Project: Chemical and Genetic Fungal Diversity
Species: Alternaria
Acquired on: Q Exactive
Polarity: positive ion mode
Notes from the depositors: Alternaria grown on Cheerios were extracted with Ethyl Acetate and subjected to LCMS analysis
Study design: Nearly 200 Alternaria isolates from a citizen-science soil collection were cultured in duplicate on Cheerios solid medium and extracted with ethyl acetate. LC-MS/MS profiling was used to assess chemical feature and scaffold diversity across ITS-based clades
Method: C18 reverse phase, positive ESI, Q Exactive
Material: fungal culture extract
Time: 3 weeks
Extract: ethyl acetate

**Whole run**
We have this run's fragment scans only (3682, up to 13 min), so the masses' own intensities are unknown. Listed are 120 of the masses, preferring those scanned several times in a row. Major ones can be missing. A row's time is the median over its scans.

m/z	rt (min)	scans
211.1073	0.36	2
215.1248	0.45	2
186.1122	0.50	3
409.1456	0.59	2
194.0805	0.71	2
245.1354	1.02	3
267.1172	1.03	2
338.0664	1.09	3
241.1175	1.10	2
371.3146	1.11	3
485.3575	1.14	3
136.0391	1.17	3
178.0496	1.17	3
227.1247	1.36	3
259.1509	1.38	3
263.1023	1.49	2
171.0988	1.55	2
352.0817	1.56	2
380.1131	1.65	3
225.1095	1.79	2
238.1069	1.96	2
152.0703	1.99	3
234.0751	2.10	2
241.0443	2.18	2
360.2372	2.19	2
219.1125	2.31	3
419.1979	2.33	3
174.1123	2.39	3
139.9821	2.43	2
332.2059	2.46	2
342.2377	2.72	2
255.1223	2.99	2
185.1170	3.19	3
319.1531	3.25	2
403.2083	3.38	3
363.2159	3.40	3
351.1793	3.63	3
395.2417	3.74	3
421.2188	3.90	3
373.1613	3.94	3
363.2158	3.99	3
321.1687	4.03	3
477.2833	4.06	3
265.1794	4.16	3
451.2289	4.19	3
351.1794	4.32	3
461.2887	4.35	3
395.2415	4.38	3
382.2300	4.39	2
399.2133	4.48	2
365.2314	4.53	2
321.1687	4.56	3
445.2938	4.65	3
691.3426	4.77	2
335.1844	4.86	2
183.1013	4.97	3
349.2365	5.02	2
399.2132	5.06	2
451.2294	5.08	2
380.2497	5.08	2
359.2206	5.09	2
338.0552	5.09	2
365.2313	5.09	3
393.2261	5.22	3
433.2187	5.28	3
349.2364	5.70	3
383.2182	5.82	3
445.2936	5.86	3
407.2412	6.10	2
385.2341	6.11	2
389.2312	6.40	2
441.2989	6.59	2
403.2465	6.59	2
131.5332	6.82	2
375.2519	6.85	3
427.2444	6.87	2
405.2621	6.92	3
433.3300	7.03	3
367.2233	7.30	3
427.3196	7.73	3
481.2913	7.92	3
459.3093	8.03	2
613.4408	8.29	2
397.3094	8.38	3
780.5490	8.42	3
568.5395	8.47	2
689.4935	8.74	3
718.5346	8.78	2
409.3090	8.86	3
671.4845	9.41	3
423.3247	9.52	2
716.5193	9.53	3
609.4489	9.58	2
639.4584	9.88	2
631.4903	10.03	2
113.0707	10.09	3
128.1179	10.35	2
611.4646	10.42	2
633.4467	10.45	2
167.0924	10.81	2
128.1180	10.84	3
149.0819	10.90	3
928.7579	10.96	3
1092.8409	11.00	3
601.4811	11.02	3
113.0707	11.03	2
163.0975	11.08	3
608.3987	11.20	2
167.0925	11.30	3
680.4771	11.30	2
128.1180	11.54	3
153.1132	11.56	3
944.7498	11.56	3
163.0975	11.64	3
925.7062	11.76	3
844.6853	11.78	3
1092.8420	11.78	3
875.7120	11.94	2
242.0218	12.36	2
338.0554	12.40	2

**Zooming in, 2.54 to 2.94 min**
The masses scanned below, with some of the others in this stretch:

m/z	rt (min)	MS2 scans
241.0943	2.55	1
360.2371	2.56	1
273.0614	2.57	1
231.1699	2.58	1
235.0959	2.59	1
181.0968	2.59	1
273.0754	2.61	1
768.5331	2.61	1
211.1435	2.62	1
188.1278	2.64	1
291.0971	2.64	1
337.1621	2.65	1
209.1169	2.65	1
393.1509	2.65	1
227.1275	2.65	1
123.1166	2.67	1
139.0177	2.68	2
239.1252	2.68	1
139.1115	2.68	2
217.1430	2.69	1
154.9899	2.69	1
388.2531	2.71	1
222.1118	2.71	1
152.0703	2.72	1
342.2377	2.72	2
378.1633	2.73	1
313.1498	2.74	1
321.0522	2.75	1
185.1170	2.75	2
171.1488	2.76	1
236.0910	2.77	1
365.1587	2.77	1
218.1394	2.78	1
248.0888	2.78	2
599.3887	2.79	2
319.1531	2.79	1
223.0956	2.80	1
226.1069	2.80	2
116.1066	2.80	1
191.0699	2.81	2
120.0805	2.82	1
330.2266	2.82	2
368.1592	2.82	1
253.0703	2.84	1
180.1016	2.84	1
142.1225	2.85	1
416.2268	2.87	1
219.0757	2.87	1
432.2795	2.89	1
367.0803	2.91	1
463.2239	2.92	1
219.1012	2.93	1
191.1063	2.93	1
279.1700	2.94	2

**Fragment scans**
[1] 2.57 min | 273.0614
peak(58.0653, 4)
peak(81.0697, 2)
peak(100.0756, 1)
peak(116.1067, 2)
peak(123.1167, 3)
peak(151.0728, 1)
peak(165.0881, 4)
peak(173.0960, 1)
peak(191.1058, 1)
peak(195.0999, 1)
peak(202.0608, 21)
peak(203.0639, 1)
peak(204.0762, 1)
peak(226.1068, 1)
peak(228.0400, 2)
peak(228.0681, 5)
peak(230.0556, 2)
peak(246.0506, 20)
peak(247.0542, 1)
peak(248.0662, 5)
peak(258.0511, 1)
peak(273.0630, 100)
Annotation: Precursor loses HCN to 246.0506. Small ions: 100.0756 C5H10NO+, 81.0697 C6H9+, 58.0653 C3H8N+. Candidate ion formulas, none certain: C12H9N4O4+, score 0.13. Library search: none.

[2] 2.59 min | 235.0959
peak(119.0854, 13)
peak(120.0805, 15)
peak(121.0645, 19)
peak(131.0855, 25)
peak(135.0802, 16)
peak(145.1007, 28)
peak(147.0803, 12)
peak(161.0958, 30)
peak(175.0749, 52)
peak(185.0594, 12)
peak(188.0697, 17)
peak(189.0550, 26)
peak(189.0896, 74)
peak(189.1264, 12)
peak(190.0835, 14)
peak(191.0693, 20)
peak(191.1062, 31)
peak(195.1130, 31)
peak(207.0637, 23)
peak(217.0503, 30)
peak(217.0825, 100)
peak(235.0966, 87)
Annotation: Precursor loses CO2 to 191.1062, CH2O2 to 189.0896, C2H4O2 to 175.0749, C2H2O3 to 161.0958. Small ions: 145.1007 C11H13+, 135.0802 C9H11O+, 131.0855 C10H11+, 121.0645 C8H9O+, 119.0854 C9H11+. Formula: undetermined. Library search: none.

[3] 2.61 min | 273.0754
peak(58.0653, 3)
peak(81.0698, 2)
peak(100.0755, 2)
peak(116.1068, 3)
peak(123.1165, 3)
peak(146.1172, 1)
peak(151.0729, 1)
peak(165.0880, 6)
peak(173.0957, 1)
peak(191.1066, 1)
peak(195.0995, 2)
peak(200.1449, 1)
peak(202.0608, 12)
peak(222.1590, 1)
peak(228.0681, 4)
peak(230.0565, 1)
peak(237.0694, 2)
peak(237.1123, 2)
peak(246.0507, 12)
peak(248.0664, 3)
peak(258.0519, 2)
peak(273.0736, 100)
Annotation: Tentative composition C15H13O5+. A better scan would help confirm this.

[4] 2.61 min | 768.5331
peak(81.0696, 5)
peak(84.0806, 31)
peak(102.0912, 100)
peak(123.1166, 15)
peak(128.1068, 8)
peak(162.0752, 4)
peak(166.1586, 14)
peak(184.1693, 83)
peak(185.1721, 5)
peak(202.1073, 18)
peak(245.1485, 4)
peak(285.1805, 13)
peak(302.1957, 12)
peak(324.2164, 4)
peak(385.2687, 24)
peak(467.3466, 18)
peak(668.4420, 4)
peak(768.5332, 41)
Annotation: Small ions: 166.1586 C11H20N+, 128.1068 C7H14NO+, 123.1166 C9H15+, 102.0912 C5H12NO+, 84.0806 C5H10N+. Often a marker: 84.0806 (lysine or pipecolate immonium); isomers are possible. Formula: undetermined. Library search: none.

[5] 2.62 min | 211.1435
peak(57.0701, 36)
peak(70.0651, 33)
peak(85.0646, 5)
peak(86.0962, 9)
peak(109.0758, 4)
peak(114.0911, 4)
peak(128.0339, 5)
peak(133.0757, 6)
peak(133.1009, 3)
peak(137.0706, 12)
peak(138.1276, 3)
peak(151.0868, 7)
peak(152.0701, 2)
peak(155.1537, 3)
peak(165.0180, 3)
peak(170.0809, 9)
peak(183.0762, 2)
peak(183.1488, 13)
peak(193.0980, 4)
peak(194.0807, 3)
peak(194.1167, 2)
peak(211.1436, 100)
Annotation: Tentatively Cyclo(proline-leucine), CC(C)CC1NC(=O)C2CCCN2C1=O or a related isomer (C11H18N2O2, [M+H]+).
Possible structures for C11H18N2O2 [M+H]+ (probability): 38% Cyclo(proline-leucine), CC(C)CC1NC(=O)C2CCCN2C1=O; 62% something else
Peak formulas, by exact mass: m/z 211.1436 C11H19N2O2+ precursor; m/z 194.1167 C11H16NO2+ (NH3 lost); m/z 183.1488 C10H19N2O+ (CO lost); m/z 155.1537 C9H19N2+ (C2O2 lost); m/z 152.0701 C8H10NO2+ (C3H9N lost); m/z 151.0868 C8H11N2O+ (C3H8O lost); m/z 138.1276 C9H16N+ (C2H3NO2 lost); m/z 137.0706 C7H9N2O+ (C4H10O lost); m/z 133.0757 C8H9N2+; m/z 114.0911 C6H12NO+ (C5H7NO lost); m/z 109.0758 C6H9N2+; m/z 86.0962 C5H12N+; m/z 85.0646 C5H9O+; m/z 70.0651 C4H8N+; m/z 57.0701 C4H9+

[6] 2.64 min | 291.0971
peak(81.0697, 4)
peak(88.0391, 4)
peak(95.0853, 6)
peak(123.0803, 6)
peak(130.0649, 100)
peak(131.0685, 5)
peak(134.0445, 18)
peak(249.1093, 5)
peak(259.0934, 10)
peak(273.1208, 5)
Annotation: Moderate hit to Indole-3-acetyl-L-aspartic acid, O=C(O)CC(NC(=O)Cc1c[nH]c2ccccc12)C(=O)O; C14H14N2O5 as [M+H]+. The formula is firmer than the structure.
Peak formulas, by exact mass: m/z 134.0445 C4H8NO4+; m/z 130.0649 C9H8N+; m/z 88.0391 C3H6NO2+

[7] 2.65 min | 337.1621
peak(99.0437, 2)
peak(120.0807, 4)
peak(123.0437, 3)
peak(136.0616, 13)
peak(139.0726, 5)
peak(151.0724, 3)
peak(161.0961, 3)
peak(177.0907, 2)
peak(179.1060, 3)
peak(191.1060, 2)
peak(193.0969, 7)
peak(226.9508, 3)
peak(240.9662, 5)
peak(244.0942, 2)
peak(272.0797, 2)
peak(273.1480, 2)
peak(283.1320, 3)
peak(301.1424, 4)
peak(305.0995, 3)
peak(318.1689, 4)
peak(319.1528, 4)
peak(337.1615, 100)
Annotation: Precursor loses H2O to 319.1528, 2 H2O to 301.1424. Small ions: 136.0616 C5H6N5+, 123.0437 C7H7O2+, 120.0807 C8H10N+, 99.0437 C5H7O2+. Often a marker: 136.0616 (protonated adenine), 120.0807 (phenylalanine immonium); isomers are possible. Formula: undetermined. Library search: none.

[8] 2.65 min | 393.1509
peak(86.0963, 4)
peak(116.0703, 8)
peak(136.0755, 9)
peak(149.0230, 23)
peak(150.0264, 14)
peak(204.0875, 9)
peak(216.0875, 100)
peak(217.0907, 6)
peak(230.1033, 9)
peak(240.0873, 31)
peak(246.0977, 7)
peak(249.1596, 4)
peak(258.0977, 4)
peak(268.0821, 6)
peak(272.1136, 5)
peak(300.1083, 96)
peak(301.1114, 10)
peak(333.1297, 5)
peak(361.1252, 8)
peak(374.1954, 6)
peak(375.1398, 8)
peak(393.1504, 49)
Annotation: Tentatively COC(=O)NC(C(=O)OC)C(O)Cc1c(C)nc2n(C)c3nc[nH]c3c(=O)n12 (C16H20N6O6, [M+H]+). Likely class: Carboxylic acids and derivatives.
Possible structures for C16H20N6O6 [M+H]+ (probability): 65% COC(=O)NC(C(=O)OC)C(O)Cc1c(C)nc2n(C)c3nc[nH]c3c(=O)n12; 3% COC(=O)NC(CC(O)c1c(C)nc2n(C)c3nc[nH]c3c(=O)n12)C(=O)OC (in silico); 32% something else
Peak formulas, by exact mass: m/z 393.1504 C16H21N6O6+ precursor; m/z 375.1398 C16H19N6O5+ (H2O lost); m/z 361.1252 C15H17N6O5+ (CH4O lost); m/z 333.1297 C14H17N6O4+ (C2H4O2 lost); m/z 300.1083 C14H14N5O3+ (C2H7NO3 lost); m/z 272.1136 C13H14N5O2+; m/z 268.0821 C13H10N5O2+; m/z 258.0977 C12H12N5O2+; m/z 249.1596 C14H21N2O2+; m/z 240.0873 C12H10N5O+; m/z 230.1033 C11H12N5O+; m/z 216.0875 C10H10N5O+; m/z 204.0875 C9H10N5O+; m/z 149.0230 C8H5O3+; m/z 136.0755 C8H10NO+; m/z 116.0703 C5H10NO2+

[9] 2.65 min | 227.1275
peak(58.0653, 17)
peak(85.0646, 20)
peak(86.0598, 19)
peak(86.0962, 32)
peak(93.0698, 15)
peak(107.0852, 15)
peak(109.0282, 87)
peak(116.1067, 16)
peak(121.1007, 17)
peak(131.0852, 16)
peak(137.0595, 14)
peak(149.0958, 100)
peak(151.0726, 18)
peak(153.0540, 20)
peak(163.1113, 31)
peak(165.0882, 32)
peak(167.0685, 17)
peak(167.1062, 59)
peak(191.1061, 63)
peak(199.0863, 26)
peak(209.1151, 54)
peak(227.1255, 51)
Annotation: Precursor loses 2 H2O to 191.1061, C2H4O2 to 167.1062, CH2O2 + H2O to 163.1113. Small ions: 163.1113 C11H15O+, 153.0540 C8H9O3+, 149.0958 C10H13O+, 137.0595 C8H9O2+, 116.1067 C6H14NO+, 109.0282 C6H5O2+, 107.0852 C8H11+, 93.0698 C7H9+, 86.0962 C5H12N+, 85.0646 C5H9O+, 58.0653 C3H8N+. Often a marker: 86.0962 (leucine or isoleucine immonium); isomers are possible. Formula: undetermined. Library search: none.

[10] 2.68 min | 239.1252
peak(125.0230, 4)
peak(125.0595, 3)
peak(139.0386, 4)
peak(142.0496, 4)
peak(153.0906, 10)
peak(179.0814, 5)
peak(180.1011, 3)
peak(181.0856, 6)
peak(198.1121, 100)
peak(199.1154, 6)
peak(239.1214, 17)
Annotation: The ion is C11H20NaO4+. Another ion of the same compound would help confirm this. Much of the strong signal is not assigned to this ion.

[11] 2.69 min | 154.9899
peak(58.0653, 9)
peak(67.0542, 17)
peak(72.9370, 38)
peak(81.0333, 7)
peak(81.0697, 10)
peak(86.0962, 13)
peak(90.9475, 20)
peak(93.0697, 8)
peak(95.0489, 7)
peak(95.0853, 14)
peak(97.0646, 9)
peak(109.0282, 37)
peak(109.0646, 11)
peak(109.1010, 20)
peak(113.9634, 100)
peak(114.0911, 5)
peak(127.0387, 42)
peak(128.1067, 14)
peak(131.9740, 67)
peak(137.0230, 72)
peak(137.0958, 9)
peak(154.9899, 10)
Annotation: Probably not a sample metabolite as such: iron adduct ion, FeC4H7N2O+.

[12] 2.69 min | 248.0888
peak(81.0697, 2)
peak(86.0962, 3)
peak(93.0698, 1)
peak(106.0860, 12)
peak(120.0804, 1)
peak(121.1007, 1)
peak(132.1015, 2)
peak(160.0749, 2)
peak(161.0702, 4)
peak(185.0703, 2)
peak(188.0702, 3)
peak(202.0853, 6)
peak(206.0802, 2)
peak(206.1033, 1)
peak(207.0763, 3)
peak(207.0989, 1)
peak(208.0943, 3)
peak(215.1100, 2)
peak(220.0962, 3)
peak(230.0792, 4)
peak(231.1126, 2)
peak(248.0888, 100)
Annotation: Ion C11H15NNaO4+, likely [M+Na]+ of C11H15NO4; structure open. A better scan would help confirm this.
Peak formulas, by exact mass: m/z 248.0888 C11H15NNaO4+ precursor; m/z 230.0792 C11H13NNaO3+ (H2O lost); m/z 206.0802 C11H12NO3+; m/z 188.0702 C11H10NO2+; m/z 160.0749 C10H10NO+; m/z 120.0804 C8H10N+; m/z 106.0860 C4H12NO2+; m/z 93.0698 C7H9+; m/z 86.0962 C5H12N+; m/z 81.0697 C6H9+

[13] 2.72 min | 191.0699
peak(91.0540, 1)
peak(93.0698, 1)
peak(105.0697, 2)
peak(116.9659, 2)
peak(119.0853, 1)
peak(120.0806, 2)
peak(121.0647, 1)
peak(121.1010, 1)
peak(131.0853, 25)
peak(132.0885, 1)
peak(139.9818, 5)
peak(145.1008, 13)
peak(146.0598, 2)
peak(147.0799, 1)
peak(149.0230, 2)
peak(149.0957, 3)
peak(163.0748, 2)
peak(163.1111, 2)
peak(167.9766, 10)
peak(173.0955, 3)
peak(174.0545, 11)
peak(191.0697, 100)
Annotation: The ion is C11H11O3+. A better scan would help confirm this.

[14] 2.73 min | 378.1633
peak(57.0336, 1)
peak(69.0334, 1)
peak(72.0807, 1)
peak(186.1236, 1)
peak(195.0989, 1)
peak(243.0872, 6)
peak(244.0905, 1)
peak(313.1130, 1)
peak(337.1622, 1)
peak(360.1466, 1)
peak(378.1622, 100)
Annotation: Tentative composition C16H25N3NaO6+. Another ion of the same compound would help confirm this.

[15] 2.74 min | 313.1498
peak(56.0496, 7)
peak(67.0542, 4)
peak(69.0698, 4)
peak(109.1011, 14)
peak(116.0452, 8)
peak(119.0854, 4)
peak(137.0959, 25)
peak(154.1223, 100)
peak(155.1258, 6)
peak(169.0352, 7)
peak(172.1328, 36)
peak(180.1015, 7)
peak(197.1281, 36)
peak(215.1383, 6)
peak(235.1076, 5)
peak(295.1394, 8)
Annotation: Ion C13H21N4O5+, likely [M+H]+ of C13H20N4O5; structure open.
Peak formulas, by exact mass: m/z 295.1394 C13H19N4O4+ (H2O lost); m/z 235.1076 C12H15N2O3+ (CH6N2O2 lost); m/z 215.1383 C10H19N2O3+ (C3H2N2O2 lost); m/z 197.1281 C10H17N2O2+; m/z 180.1015 C10H14NO2+; m/z 172.1328 C9H18NO2+; m/z 169.0352 C5H5N4O3+; m/z 154.1223 C9H16NO+; m/z 137.0959 C9H13O+; m/z 119.0854 C9H11+; m/z 116.0452 C3H6N3O2+; m/z 109.1011 C8H13+; m/z 69.0698 C5H9+; m/z 67.0542 C5H7+; m/z 56.0496 C3H6N+

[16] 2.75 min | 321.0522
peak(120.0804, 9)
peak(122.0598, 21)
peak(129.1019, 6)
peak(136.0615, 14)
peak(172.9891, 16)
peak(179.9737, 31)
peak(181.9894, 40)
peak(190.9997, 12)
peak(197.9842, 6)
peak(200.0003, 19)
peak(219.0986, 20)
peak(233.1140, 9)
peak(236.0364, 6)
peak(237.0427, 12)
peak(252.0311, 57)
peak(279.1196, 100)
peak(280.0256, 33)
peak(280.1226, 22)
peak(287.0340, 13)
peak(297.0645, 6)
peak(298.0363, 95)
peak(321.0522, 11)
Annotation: Probably not a sample metabolite as such: iron adduct ion, FeC13H17N2O4+.

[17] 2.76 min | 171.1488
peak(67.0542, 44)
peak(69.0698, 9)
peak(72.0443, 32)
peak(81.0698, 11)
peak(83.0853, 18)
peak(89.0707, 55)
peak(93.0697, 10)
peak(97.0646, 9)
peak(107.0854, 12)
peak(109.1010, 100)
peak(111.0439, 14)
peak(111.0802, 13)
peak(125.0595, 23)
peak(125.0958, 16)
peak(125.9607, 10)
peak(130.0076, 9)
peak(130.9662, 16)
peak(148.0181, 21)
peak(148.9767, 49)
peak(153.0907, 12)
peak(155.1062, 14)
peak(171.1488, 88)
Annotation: Ion C9H19N2O+, likely [M+H]+ of C9H18N2O; structure open.
Peak formulas, by exact mass: m/z 171.1488 C9H19N2O+ precursor; m/z 125.0958 C8H13O+ (CH6N2 lost); m/z 111.0802 C7H11O+ (C2H8N2 lost); m/z 109.1010 C8H13+ (CH6N2O lost); m/z 107.0854 C8H11+; m/z 97.0646 C6H9O+ (C3H10N2 lost); m/z 93.0697 C7H9+; m/z 89.0707 C3H9N2O+ (C6H10 lost); m/z 83.0853 C6H11+ (C3H8N2O lost); m/z 81.0698 C6H9+ (C3H10N2O lost); m/z 72.0443 C3H6NO+ (C6H13N lost); m/z 69.0698 C5H9+; m/z 67.0542 C5H7+

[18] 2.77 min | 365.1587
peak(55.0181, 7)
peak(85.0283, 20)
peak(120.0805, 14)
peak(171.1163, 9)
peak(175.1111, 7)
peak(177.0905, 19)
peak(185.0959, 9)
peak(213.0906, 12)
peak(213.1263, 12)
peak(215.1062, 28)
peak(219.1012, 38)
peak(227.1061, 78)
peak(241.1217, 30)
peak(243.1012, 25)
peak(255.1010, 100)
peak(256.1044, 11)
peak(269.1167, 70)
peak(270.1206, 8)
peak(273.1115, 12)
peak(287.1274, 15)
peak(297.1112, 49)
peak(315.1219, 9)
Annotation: Precursor loses C6H10O4 to 219.1012. Candidate ion formulas, none certain: C19H25O7+, score 0.87. If right, neutral C19H24O7, [M+H]+. Assuming C19H25O7+: assigned ions: 315.1219 C18H19O5+, 297.1112 C18H17O4+, 287.1274 C17H19O4+, 273.1115 C16H17O4+, 269.1167 C17H17O3+, 255.1010 C16H15O3+, 243.1012 C15H15O3+, 241.1217 C16H17O2+, 227.1061 C15H15O2+, 219.1012 C13H15O3+, 215.1062 C14H15O2+, 213.1263 C15H17O+, 213.0906 C14H13O2+, 185.0959 C13H13O+, 177.0905 C11H13O2+, 175.1111 C12H15O+, 171.1163 C13H15+, 85.0283 C4H5O2+, 55.0181 C3H3O+. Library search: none.

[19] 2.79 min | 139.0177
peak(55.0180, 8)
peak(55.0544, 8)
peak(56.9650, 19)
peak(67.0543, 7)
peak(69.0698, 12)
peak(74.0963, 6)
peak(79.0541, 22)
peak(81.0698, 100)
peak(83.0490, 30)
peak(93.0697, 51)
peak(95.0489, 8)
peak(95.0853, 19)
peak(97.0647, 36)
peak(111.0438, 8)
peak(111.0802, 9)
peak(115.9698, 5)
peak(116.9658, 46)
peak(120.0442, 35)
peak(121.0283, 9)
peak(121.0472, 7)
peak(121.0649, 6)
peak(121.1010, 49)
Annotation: Small ions: 55.0544 C4H7+. Formula: undetermined. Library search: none.

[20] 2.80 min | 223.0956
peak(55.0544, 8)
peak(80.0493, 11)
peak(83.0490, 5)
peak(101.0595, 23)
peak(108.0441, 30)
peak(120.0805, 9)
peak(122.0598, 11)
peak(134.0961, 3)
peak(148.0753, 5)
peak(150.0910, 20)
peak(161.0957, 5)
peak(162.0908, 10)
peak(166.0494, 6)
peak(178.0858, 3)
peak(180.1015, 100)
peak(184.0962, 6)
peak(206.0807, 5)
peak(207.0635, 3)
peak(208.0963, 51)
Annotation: The ion is C12H15O4+. A better scan would help confirm this. Much of the strong signal is not assigned to this ion.

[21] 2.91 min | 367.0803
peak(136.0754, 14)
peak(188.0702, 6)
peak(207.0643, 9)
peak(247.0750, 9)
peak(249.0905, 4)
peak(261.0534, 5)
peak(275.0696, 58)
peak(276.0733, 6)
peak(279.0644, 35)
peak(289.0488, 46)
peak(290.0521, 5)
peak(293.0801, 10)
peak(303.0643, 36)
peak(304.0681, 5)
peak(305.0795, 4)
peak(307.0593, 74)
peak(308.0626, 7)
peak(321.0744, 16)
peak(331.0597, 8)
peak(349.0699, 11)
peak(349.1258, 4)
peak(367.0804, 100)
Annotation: Ion C20H15O7+, likely [M+H]+ of C20H14O7; structure open.
Peak formulas, by exact mass: m/z 367.0804 C20H15O7+ precursor; m/z 349.0699 C20H13O6+ (H2O lost); m/z 331.0597 C20H11O5+ (2 H2O lost); m/z 321.0744 C19H13O5+ (CH2O2 lost); m/z 307.0593 C18H11O5+ (C2H4O2 lost); m/z 305.0795 C19H13O4+ (CH2O3 lost); m/z 303.0643 C19H11O4+ (CH2O2 + H2O lost); m/z 293.0801 C18H13O4+ (C2H2O3 lost); m/z 279.0644 C17H11O4+ (C3H4O3 lost); m/z 275.0696 C18H11O3+ (C2H4O4 lost); m/z 261.0534 C17H9O3+; m/z 249.0905 C17H13O2+; m/z 247.0750 C17H11O2+

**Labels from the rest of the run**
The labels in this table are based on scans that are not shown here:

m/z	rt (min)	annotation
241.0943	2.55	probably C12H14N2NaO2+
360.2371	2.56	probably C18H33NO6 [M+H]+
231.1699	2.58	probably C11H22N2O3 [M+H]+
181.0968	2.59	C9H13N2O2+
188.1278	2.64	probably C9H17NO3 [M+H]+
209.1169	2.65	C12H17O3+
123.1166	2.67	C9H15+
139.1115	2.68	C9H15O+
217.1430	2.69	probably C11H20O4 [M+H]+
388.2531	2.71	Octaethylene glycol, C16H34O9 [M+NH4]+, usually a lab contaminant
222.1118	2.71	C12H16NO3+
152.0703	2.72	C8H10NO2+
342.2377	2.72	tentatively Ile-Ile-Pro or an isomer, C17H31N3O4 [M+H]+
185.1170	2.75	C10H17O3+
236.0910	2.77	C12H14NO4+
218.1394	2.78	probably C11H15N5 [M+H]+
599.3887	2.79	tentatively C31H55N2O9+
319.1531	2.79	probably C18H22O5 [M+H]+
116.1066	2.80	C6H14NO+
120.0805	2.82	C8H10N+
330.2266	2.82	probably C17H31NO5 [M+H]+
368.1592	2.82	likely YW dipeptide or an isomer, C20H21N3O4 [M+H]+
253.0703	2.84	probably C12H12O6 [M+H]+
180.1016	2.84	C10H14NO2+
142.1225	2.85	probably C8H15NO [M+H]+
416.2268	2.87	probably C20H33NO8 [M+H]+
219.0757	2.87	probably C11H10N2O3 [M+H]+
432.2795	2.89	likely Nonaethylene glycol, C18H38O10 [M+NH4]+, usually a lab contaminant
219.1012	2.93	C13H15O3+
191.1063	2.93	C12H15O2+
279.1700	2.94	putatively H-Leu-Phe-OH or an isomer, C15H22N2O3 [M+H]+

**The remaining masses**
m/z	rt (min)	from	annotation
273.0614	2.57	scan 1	unknown
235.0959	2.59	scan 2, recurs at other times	unknown (perhaps background, or a peak's tail)
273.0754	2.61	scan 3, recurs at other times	tentatively C15H13O5+ (perhaps background, or a peak's tail)
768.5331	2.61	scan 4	unknown
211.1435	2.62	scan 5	tentatively Cyclo(proline-leucine) or an isomer, C11H18N2O2 [M+H]+
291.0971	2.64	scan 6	tentatively Indole-3-acetyl-L-aspartic acid or an isomer, C14H14N2O5 [M+H]+
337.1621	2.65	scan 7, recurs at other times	unknown (perhaps background, or a peak's tail)
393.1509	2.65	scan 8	tentatively COC(=O)NC(C(=O)OC)C(O)Cc1c(C)nc2n(C)c3nc[nH]c3c(=O)n12, C16H20N6O6 [M+H]+
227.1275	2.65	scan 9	unknown
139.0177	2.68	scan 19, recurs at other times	unknown (perhaps background, or a peak's tail)
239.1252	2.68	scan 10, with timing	probably [M+Na]+ of the molecule that gives 217.1430 (C11H20O4)
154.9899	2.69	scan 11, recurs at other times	probably an iron adduct ion (perhaps background, or a peak's tail)
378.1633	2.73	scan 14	tentatively C16H25N3NaO6+
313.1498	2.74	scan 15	probably C13H20N4O5 [M+H]+
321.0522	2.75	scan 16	probably an iron adduct ion
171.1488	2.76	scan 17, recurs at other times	probably C9H18N2O [M+H]+ (perhaps background, or a peak's tail)
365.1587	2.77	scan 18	unknown
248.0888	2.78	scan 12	probably C11H15NO4 [M+Na]+
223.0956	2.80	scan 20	probably C12H15O4+ (the spectrum may be mixed)
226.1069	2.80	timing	probably [M+H]+ of the molecule that gives 248.0888 (C11H15NO4)
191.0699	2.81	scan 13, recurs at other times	probably C11H11O3+ (perhaps background, or a peak's tail)
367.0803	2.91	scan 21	probably C20H14O7 [M+H]+
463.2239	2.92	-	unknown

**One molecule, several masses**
- At 2.69 min, 2 masses probably come from one molecule, C11H20O4: 217.1430 [M+H]+ and 239.1252 [M+Na]+.
- At 2.78 min, 2 masses probably come from one molecule, C11H15NO4: 248.0888 [M+Na]+ and 226.1069 [M+H]+.